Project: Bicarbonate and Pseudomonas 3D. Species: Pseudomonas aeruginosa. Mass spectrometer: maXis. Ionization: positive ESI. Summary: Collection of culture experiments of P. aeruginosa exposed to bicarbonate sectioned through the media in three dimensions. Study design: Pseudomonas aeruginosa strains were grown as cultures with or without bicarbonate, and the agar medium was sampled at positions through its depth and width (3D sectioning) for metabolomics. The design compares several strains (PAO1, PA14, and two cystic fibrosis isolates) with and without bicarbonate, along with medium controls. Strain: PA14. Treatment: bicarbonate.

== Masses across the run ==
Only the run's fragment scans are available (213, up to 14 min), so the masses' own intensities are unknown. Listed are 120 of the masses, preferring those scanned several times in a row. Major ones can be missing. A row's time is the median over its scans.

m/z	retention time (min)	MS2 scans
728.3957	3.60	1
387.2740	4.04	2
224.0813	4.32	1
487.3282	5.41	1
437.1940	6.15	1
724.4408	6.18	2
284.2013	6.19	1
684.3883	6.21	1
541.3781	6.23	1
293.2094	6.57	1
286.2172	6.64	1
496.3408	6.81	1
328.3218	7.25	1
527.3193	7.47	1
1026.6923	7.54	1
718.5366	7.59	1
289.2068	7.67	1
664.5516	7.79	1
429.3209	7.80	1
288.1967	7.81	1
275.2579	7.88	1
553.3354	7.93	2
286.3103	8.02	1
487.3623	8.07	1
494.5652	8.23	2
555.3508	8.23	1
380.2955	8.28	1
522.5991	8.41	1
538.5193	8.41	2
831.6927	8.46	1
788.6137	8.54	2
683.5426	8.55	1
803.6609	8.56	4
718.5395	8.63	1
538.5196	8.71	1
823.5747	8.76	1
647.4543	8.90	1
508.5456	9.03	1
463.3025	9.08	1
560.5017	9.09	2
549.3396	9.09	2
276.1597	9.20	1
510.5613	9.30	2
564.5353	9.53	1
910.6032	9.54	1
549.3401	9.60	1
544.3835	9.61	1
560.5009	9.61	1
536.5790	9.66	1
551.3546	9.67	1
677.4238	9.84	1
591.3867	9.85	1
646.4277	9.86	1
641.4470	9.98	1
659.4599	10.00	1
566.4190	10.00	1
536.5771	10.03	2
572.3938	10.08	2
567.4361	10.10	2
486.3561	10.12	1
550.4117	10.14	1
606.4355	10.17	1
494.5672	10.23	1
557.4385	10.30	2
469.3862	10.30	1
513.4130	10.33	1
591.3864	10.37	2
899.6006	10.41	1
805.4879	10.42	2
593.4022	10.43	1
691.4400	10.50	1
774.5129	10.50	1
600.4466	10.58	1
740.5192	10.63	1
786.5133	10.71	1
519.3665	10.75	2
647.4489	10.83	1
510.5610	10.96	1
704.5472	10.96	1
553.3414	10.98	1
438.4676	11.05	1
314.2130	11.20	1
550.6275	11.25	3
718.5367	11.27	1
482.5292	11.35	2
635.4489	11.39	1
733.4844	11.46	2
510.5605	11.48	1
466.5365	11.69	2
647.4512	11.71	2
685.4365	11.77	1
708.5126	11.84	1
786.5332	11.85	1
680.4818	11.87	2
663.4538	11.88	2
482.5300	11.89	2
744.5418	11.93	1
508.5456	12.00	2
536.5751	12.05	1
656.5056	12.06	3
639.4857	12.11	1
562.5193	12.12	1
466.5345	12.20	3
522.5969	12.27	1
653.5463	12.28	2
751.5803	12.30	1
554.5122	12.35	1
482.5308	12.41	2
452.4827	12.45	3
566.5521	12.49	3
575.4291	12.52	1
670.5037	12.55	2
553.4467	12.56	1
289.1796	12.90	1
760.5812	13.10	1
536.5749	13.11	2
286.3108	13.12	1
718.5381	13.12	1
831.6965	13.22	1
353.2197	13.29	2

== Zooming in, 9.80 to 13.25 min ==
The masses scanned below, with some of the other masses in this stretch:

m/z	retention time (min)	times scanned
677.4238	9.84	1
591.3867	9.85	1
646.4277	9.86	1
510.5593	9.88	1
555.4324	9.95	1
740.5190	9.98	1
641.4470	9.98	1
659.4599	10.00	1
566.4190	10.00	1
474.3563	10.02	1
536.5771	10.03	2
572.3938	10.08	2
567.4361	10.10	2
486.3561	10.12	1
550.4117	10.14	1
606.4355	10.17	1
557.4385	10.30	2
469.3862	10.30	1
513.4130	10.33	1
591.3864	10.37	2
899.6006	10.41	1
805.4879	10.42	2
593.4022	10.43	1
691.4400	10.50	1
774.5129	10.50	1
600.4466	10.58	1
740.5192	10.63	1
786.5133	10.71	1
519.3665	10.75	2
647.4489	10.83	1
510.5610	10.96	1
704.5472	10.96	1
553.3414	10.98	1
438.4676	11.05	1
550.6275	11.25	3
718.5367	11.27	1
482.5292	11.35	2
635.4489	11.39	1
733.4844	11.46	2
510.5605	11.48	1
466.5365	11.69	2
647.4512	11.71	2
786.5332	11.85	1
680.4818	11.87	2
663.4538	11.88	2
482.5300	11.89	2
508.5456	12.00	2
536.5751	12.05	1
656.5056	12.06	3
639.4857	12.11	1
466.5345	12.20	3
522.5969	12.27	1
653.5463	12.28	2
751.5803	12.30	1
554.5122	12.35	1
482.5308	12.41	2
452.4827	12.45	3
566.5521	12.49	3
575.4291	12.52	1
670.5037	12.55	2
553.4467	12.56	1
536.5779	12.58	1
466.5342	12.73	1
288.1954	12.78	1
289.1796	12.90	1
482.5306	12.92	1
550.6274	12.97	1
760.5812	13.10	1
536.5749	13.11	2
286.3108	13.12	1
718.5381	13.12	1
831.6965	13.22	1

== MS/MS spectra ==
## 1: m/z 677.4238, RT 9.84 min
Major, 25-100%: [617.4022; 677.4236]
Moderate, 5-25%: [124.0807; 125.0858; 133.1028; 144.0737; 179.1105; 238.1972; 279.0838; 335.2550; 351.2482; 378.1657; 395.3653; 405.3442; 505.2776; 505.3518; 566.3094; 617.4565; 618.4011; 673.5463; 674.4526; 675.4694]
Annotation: Best ion formula, uncertain: C36H62NaO10+.

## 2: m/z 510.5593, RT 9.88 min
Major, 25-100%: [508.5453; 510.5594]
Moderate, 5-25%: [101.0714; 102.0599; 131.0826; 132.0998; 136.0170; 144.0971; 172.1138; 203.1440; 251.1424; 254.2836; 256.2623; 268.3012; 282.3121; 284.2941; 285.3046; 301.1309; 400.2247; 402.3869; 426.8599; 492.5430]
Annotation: Best ion formula, uncertain: C34H72NO+. A better scan would help confirm this.

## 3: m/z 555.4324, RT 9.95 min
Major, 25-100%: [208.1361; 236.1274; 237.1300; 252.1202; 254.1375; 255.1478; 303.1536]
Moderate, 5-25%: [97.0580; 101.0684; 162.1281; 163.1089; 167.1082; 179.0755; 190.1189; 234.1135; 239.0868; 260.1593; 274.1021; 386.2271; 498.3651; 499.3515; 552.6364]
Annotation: By mass alone: 162.1281 C11H16N+. No formula scored well. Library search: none.

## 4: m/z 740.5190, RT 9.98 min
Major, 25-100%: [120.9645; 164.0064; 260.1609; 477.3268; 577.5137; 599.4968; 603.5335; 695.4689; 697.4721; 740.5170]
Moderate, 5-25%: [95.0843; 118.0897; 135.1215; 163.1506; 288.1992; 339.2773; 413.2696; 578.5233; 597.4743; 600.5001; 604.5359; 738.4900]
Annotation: Tentatively the lipid PE 34:1 (C39H76NO8P, [M+Na]+). Confidence 0.58.
Peaks:
- 95.0843 = C7H11+
- 260.1609 = C14H23NNaO2+
- 413.2696 = C22H40NO4P+•
- 599.4968 = C37H68NaO4+
- 603.5335 = C37H72NaO4+
- 697.4721 = C37H71NaO8P+
- 740.5170 = C39H76NNaO8P+ (precursor)

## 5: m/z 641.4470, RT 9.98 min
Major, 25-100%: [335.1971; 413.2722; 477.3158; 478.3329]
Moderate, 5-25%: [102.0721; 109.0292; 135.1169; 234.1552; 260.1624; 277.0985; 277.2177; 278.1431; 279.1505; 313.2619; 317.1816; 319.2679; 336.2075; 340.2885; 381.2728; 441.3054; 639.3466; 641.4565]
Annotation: By mass alone: 135.1169 C10H15+, 109.0292 C6H5O2+. No formula scored well. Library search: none.

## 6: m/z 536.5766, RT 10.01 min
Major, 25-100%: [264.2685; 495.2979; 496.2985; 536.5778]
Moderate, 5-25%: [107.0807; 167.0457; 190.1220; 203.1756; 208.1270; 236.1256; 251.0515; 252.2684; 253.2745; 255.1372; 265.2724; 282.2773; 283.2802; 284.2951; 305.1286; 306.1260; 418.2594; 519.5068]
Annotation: Best ion formula, uncertain: C36H74NO+. Confidence 0.63.
Peaks:
- 252.2684 = C17H34N+
- 264.2685 = C18H34N+
- 282.2773 = C18H36NO+
- 284.2951 = C18H38NO+
- 536.5778 = C36H74NO+ (precursor)

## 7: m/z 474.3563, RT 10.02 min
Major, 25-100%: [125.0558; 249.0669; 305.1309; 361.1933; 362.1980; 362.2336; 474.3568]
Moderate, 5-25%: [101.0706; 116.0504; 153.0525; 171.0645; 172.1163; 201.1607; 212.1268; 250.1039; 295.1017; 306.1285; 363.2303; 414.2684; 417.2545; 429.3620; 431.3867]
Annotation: Best ion formula, uncertain: C29H48NO4+. A better scan would help confirm this. Some main peaks are unassigned, so the spectrum may be mixed.

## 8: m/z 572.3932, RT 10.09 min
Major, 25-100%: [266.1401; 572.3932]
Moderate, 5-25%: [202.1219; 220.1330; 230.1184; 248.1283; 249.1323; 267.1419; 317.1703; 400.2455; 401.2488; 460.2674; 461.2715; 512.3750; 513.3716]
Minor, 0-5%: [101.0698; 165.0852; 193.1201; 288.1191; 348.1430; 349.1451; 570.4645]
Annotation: Best ion formula, uncertain: C32H55NNaO6+. Confidence 0.51.
Peaks:
- 193.1201 = C10H18NaO2+
- 202.1219 = C13H16NO+
- 220.1330 = C13H18NO2+
- 230.1184 = C14H16NO2+
- 248.1283 = C14H18NO3+
- 249.1323 = C11H21O6+
- 266.1401 = C14H20NO4+
- 288.1191 = C14H19NNaO4+
- 317.1703 = C17H26NaO4+
- 348.1430 = C16H23NNaO6+
- 400.2455 = C22H35NNaO4+
- 460.2674 = C24H39NNaO6+
- 512.3750 = C32H50NO4+
- 572.3932 = C32H55NNaO6+ (precursor)

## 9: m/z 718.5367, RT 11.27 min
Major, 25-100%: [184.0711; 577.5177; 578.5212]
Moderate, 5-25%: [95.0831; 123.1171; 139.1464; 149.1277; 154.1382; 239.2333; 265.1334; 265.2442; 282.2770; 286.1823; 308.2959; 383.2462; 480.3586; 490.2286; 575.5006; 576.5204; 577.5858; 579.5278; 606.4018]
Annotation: Ion formula C39H77NO8P+; adduct and structure open. Confidence 1.00.
Peaks:
- 123.1171 = C9H15+
- 282.2770 = C18H36NO+
- 308.2959 = C20H38NO+
- 575.5006 = C37H67O4+
- 577.5177 = C37H69O4+

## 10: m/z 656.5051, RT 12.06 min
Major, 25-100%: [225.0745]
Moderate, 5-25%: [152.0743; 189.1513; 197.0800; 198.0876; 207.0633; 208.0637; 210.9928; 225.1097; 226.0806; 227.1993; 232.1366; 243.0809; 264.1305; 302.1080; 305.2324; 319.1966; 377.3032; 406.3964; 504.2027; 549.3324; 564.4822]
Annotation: Best ion formula, uncertain: C37H70NO8+. A better scan would help confirm this. Confidence 0.63.
Peaks:
- 197.0800 = C10H13O4+
- 207.0633 = C11H11O4+
- 225.0745 = C11H13O5+
- 227.1993 = C14H27O2+
- 305.2324 = C16H33O5+
- 377.3032 = C24H41O3+
- 564.4822 = C31H66NO7+

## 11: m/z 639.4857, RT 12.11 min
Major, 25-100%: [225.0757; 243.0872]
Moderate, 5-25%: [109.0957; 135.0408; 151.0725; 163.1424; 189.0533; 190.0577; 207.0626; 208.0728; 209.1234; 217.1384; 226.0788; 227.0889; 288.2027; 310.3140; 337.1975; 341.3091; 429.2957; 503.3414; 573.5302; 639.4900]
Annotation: Best ion formula, uncertain: C37H67O8+. This ion alone may not settle the call. Some main peaks are unassigned, so the spectrum may be mixed.

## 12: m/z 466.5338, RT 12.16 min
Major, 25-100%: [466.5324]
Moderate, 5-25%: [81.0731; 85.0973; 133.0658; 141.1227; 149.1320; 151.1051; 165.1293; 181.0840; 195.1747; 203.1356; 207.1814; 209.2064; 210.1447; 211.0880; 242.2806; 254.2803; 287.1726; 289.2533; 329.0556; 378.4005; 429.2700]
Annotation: Best ion formula, uncertain: C32H68N+. A better scan would help confirm this.

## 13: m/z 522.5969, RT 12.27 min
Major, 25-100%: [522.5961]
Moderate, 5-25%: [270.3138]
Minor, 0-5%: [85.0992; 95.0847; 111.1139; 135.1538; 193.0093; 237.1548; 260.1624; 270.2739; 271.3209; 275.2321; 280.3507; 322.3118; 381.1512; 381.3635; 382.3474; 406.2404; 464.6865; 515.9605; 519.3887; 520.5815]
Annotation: Best ion formula, uncertain: C36H76N+.

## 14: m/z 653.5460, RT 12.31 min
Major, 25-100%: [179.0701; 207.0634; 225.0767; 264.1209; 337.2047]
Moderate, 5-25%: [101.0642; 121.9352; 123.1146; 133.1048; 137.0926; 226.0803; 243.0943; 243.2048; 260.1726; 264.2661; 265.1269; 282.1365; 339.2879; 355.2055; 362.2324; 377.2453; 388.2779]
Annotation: No formula scored well. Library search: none.

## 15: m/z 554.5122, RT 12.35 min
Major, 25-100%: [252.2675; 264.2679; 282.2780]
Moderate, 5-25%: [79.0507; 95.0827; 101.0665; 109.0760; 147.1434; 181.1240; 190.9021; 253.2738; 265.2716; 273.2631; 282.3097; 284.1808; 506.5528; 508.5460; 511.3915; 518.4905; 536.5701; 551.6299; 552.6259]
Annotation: Likely the lipid Cer 34:1;O3 (C34H67NO4, [M+H]+). Confidence 0.75.
Peaks:
- 252.2675 = C17H34N+
- 264.2679 = C18H34N+
- 282.2780 = C18H36NO+
- 518.4905 = C34H64NO2+

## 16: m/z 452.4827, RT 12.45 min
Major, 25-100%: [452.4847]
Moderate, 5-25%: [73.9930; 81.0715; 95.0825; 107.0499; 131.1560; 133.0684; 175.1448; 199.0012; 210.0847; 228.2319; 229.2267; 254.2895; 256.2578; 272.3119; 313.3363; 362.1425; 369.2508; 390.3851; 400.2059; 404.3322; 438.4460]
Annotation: Best ion formula, uncertain: C30H62NO+. A better scan would help confirm this.

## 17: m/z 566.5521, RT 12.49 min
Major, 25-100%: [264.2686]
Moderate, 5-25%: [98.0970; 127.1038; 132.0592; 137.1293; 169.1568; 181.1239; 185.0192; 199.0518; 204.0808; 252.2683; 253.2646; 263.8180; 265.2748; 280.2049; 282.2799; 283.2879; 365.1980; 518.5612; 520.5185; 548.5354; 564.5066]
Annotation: Lipid: Cer 18:1;O2/18:0 (C36H71NO3, [M+H]+).
Peaks:
- 98.0970 = C6H12N+
- 252.2683 = C17H34N+
- 264.2686 = C18H34N+
- 282.2799 = C18H36NO+
- 548.5354 = C36H70NO2+

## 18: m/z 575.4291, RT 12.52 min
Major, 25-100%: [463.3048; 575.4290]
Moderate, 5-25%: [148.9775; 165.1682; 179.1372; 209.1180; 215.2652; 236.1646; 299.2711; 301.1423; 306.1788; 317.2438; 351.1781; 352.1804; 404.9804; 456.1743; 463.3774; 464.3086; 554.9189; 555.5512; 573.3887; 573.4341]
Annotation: Best ion formula, uncertain: C33H60NaO6+. A better scan would help confirm this.

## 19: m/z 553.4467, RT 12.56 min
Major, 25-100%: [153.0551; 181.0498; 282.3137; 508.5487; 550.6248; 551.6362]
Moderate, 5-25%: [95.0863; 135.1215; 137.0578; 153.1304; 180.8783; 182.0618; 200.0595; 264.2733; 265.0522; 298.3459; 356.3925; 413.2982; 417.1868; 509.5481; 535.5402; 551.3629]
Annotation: Best ion formula, uncertain: C33H61O6+. Some main peaks are unassigned, so the spectrum may be mixed.

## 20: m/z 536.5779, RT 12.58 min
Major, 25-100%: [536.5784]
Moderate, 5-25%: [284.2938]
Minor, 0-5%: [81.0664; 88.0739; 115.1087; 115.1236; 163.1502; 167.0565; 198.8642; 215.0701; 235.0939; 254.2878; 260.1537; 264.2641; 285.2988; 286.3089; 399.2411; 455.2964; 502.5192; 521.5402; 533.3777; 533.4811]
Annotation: Best ion formula, uncertain: C36H74NO+.

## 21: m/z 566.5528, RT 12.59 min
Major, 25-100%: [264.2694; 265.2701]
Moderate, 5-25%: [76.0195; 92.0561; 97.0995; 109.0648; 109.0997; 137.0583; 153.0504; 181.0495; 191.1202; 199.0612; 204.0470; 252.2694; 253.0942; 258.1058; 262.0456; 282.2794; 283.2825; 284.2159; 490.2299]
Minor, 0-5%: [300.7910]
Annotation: ceramide; Cer 18:1;O2/18:0; C36H71NO3; [M+H]+.
Peaks:
- 109.0648 = C7H9O+
- 137.0583 = C8H9O2+
- 252.2694 = C17H34N+
- 264.2694 = C18H34N+
- 282.2794 = C18H36NO+

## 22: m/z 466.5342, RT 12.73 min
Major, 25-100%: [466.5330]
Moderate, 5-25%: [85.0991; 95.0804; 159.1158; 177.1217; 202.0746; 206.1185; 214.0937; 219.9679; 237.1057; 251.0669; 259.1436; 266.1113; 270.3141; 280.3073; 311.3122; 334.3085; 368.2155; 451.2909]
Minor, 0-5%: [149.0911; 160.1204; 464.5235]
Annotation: Best ion formula, uncertain: C32H68N+.

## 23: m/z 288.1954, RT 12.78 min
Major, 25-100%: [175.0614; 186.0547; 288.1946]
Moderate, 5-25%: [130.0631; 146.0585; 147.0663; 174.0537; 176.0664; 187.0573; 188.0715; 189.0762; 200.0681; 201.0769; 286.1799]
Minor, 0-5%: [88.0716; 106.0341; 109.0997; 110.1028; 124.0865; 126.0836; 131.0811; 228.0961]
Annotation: Ion formula C18H26NO2+; adduct and structure open. A better scan would help confirm this.

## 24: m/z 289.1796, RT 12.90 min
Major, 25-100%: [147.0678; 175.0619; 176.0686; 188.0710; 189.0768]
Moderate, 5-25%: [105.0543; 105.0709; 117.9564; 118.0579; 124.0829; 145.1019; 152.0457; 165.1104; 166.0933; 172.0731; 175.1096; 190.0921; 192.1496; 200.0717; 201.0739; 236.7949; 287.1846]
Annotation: By mass alone: 145.1019 C11H13+, 105.0709 C8H9+, 105.0543 C4H9O3+. No formula scored well. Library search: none.

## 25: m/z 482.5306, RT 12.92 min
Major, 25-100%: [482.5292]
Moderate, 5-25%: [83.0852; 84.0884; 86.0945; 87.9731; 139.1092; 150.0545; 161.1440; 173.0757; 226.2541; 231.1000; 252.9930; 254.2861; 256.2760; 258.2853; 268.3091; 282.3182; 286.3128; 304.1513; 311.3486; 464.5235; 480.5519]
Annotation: Ion formula C32H68NO+; adduct and structure open. A better scan would help confirm this.

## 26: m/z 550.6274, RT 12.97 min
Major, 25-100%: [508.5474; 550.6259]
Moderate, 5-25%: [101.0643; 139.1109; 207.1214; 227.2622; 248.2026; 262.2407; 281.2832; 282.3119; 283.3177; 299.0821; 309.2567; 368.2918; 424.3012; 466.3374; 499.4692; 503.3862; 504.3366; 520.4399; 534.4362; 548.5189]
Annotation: Best ion formula, uncertain: C38H80N+. Some main peaks are unassigned, so the spectrum may be mixed.

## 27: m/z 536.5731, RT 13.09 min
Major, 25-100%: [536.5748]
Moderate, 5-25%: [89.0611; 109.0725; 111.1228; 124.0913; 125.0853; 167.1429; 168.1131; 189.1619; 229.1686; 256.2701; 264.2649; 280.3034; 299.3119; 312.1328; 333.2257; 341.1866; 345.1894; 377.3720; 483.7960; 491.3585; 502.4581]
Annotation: Best ion formula, uncertain: C36H74NO+. A better scan would help confirm this. Some main peaks are unassigned, so the spectrum may be mixed.

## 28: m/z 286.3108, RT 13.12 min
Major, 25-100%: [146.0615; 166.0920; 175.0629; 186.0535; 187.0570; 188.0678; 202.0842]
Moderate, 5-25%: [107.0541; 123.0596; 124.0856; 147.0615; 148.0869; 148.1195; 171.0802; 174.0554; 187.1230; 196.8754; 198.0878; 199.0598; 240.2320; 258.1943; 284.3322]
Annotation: Best ion formula, uncertain: C18H40NO+. Some main peaks are unassigned, so the spectrum may be mixed.

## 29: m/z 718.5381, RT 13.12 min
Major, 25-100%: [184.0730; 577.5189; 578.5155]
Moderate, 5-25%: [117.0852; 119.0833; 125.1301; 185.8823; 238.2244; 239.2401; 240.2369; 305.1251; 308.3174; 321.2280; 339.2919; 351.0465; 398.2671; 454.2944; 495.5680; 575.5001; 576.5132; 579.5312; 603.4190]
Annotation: Ion formula C39H77NO8P+; adduct and structure open. Confidence 0.99. Likely class: Glycerophospholipids.
Peaks:
- 184.0730 = C5H15NO4P+
- 339.2919 = C24H37N+•
- 398.2671 = C18H41NO6P+
- 454.2944 = C21H45NO7P+
- 575.5001 = C37H67O4+
- 576.5132 = C33H71NO4P+
- 577.5189 = C37H69O4+
- 578.5155 = C36H68NO4+
- 579.5312 = C37H71O4+

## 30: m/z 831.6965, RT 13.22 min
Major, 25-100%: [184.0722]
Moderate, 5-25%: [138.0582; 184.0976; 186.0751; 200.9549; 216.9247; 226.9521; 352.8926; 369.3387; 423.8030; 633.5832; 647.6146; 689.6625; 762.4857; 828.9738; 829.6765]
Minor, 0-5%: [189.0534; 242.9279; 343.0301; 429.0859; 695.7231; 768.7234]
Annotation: Best ion formula, uncertain: C47H96N2O7P+.
Peaks:
- 184.0722 = C5H15NO4P+
- 184.0976 = C9H14NO3+
- 633.5832 = C41H77O4+
- 647.6146 = C46H79O+
- 689.6625 = C41H90N2O3P+

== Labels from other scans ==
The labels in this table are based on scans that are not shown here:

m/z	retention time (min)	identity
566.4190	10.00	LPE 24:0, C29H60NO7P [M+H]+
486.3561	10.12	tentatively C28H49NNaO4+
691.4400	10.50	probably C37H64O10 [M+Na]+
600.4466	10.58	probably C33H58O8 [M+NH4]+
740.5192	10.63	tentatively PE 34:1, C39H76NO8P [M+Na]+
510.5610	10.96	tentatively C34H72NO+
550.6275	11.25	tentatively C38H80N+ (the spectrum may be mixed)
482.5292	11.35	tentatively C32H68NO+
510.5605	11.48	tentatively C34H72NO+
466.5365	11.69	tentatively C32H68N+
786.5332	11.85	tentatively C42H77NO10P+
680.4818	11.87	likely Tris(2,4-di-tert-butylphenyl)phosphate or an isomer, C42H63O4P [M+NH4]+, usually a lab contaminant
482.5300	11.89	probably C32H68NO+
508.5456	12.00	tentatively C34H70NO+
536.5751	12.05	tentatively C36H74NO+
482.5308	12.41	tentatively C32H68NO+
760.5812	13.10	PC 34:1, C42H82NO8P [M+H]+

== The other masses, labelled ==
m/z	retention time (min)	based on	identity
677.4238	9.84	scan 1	tentatively C36H62NaO10+
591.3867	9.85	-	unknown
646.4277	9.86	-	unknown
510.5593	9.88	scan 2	tentatively C34H72NO+
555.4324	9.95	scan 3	unknown
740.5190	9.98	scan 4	tentatively PE 34:1, C39H76NO8P [M+Na]+
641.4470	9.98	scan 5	unknown
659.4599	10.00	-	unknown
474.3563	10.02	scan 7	tentatively C29H48NO4+ (the spectrum may be mixed)
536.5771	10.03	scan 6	tentatively C36H74NO+
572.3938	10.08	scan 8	tentatively C32H55NNaO6+
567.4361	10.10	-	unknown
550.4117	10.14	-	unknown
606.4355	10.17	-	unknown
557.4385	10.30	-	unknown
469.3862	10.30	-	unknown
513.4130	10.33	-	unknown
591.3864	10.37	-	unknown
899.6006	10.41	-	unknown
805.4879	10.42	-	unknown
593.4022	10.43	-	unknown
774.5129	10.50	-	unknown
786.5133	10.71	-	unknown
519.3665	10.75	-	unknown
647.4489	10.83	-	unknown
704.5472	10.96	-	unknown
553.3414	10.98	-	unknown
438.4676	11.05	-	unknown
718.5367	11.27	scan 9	C39H77NO8P+
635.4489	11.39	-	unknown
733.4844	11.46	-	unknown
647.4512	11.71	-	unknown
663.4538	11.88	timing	probably [M+H]+ of the molecule that gives 680.4818 (likely Tris(2,4-di-tert-butylphenyl)phosphate or an isomer), usually a lab contaminant
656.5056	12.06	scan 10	tentatively C37H70NO8+
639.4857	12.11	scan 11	tentatively C37H67O8+ (the spectrum may be mixed)
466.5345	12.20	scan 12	tentatively C32H68N+
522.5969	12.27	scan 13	tentatively C36H76N+
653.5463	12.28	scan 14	unknown
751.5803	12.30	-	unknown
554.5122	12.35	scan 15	likely Cer 34:1;O3, C34H67NO4 [M+H]+
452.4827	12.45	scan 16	tentatively C30H62NO+
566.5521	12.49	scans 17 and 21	Cer 18:1;O2/18:0, C36H71NO3 [M+H]+
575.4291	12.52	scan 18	tentatively C33H60NaO6+
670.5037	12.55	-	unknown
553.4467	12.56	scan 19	tentatively C33H61O6+ (the spectrum may be mixed)
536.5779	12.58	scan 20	tentatively C36H74NO+
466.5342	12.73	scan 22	tentatively C32H68N+
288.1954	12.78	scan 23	probably C18H26NO2+
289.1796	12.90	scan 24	unknown
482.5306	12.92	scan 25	probably C32H68NO+
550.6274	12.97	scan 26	tentatively C38H80N+ (the spectrum may be mixed)
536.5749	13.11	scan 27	tentatively C36H74NO+ (the spectrum may be mixed)
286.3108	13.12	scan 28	tentatively C18H40NO+ (the spectrum may be mixed)
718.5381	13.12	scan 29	C39H77NO8P+
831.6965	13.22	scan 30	tentatively C47H96N2O7P+

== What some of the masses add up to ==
- At 11.87 min, 2 masses probably come from one molecule, likely Tris(2,4-di-tert-butylphenyl)phosphate or an isomer (C42H63O4P), usually a lab contaminant: 680.4818 [M+NH4]+ and 663.4538 [M+H]+.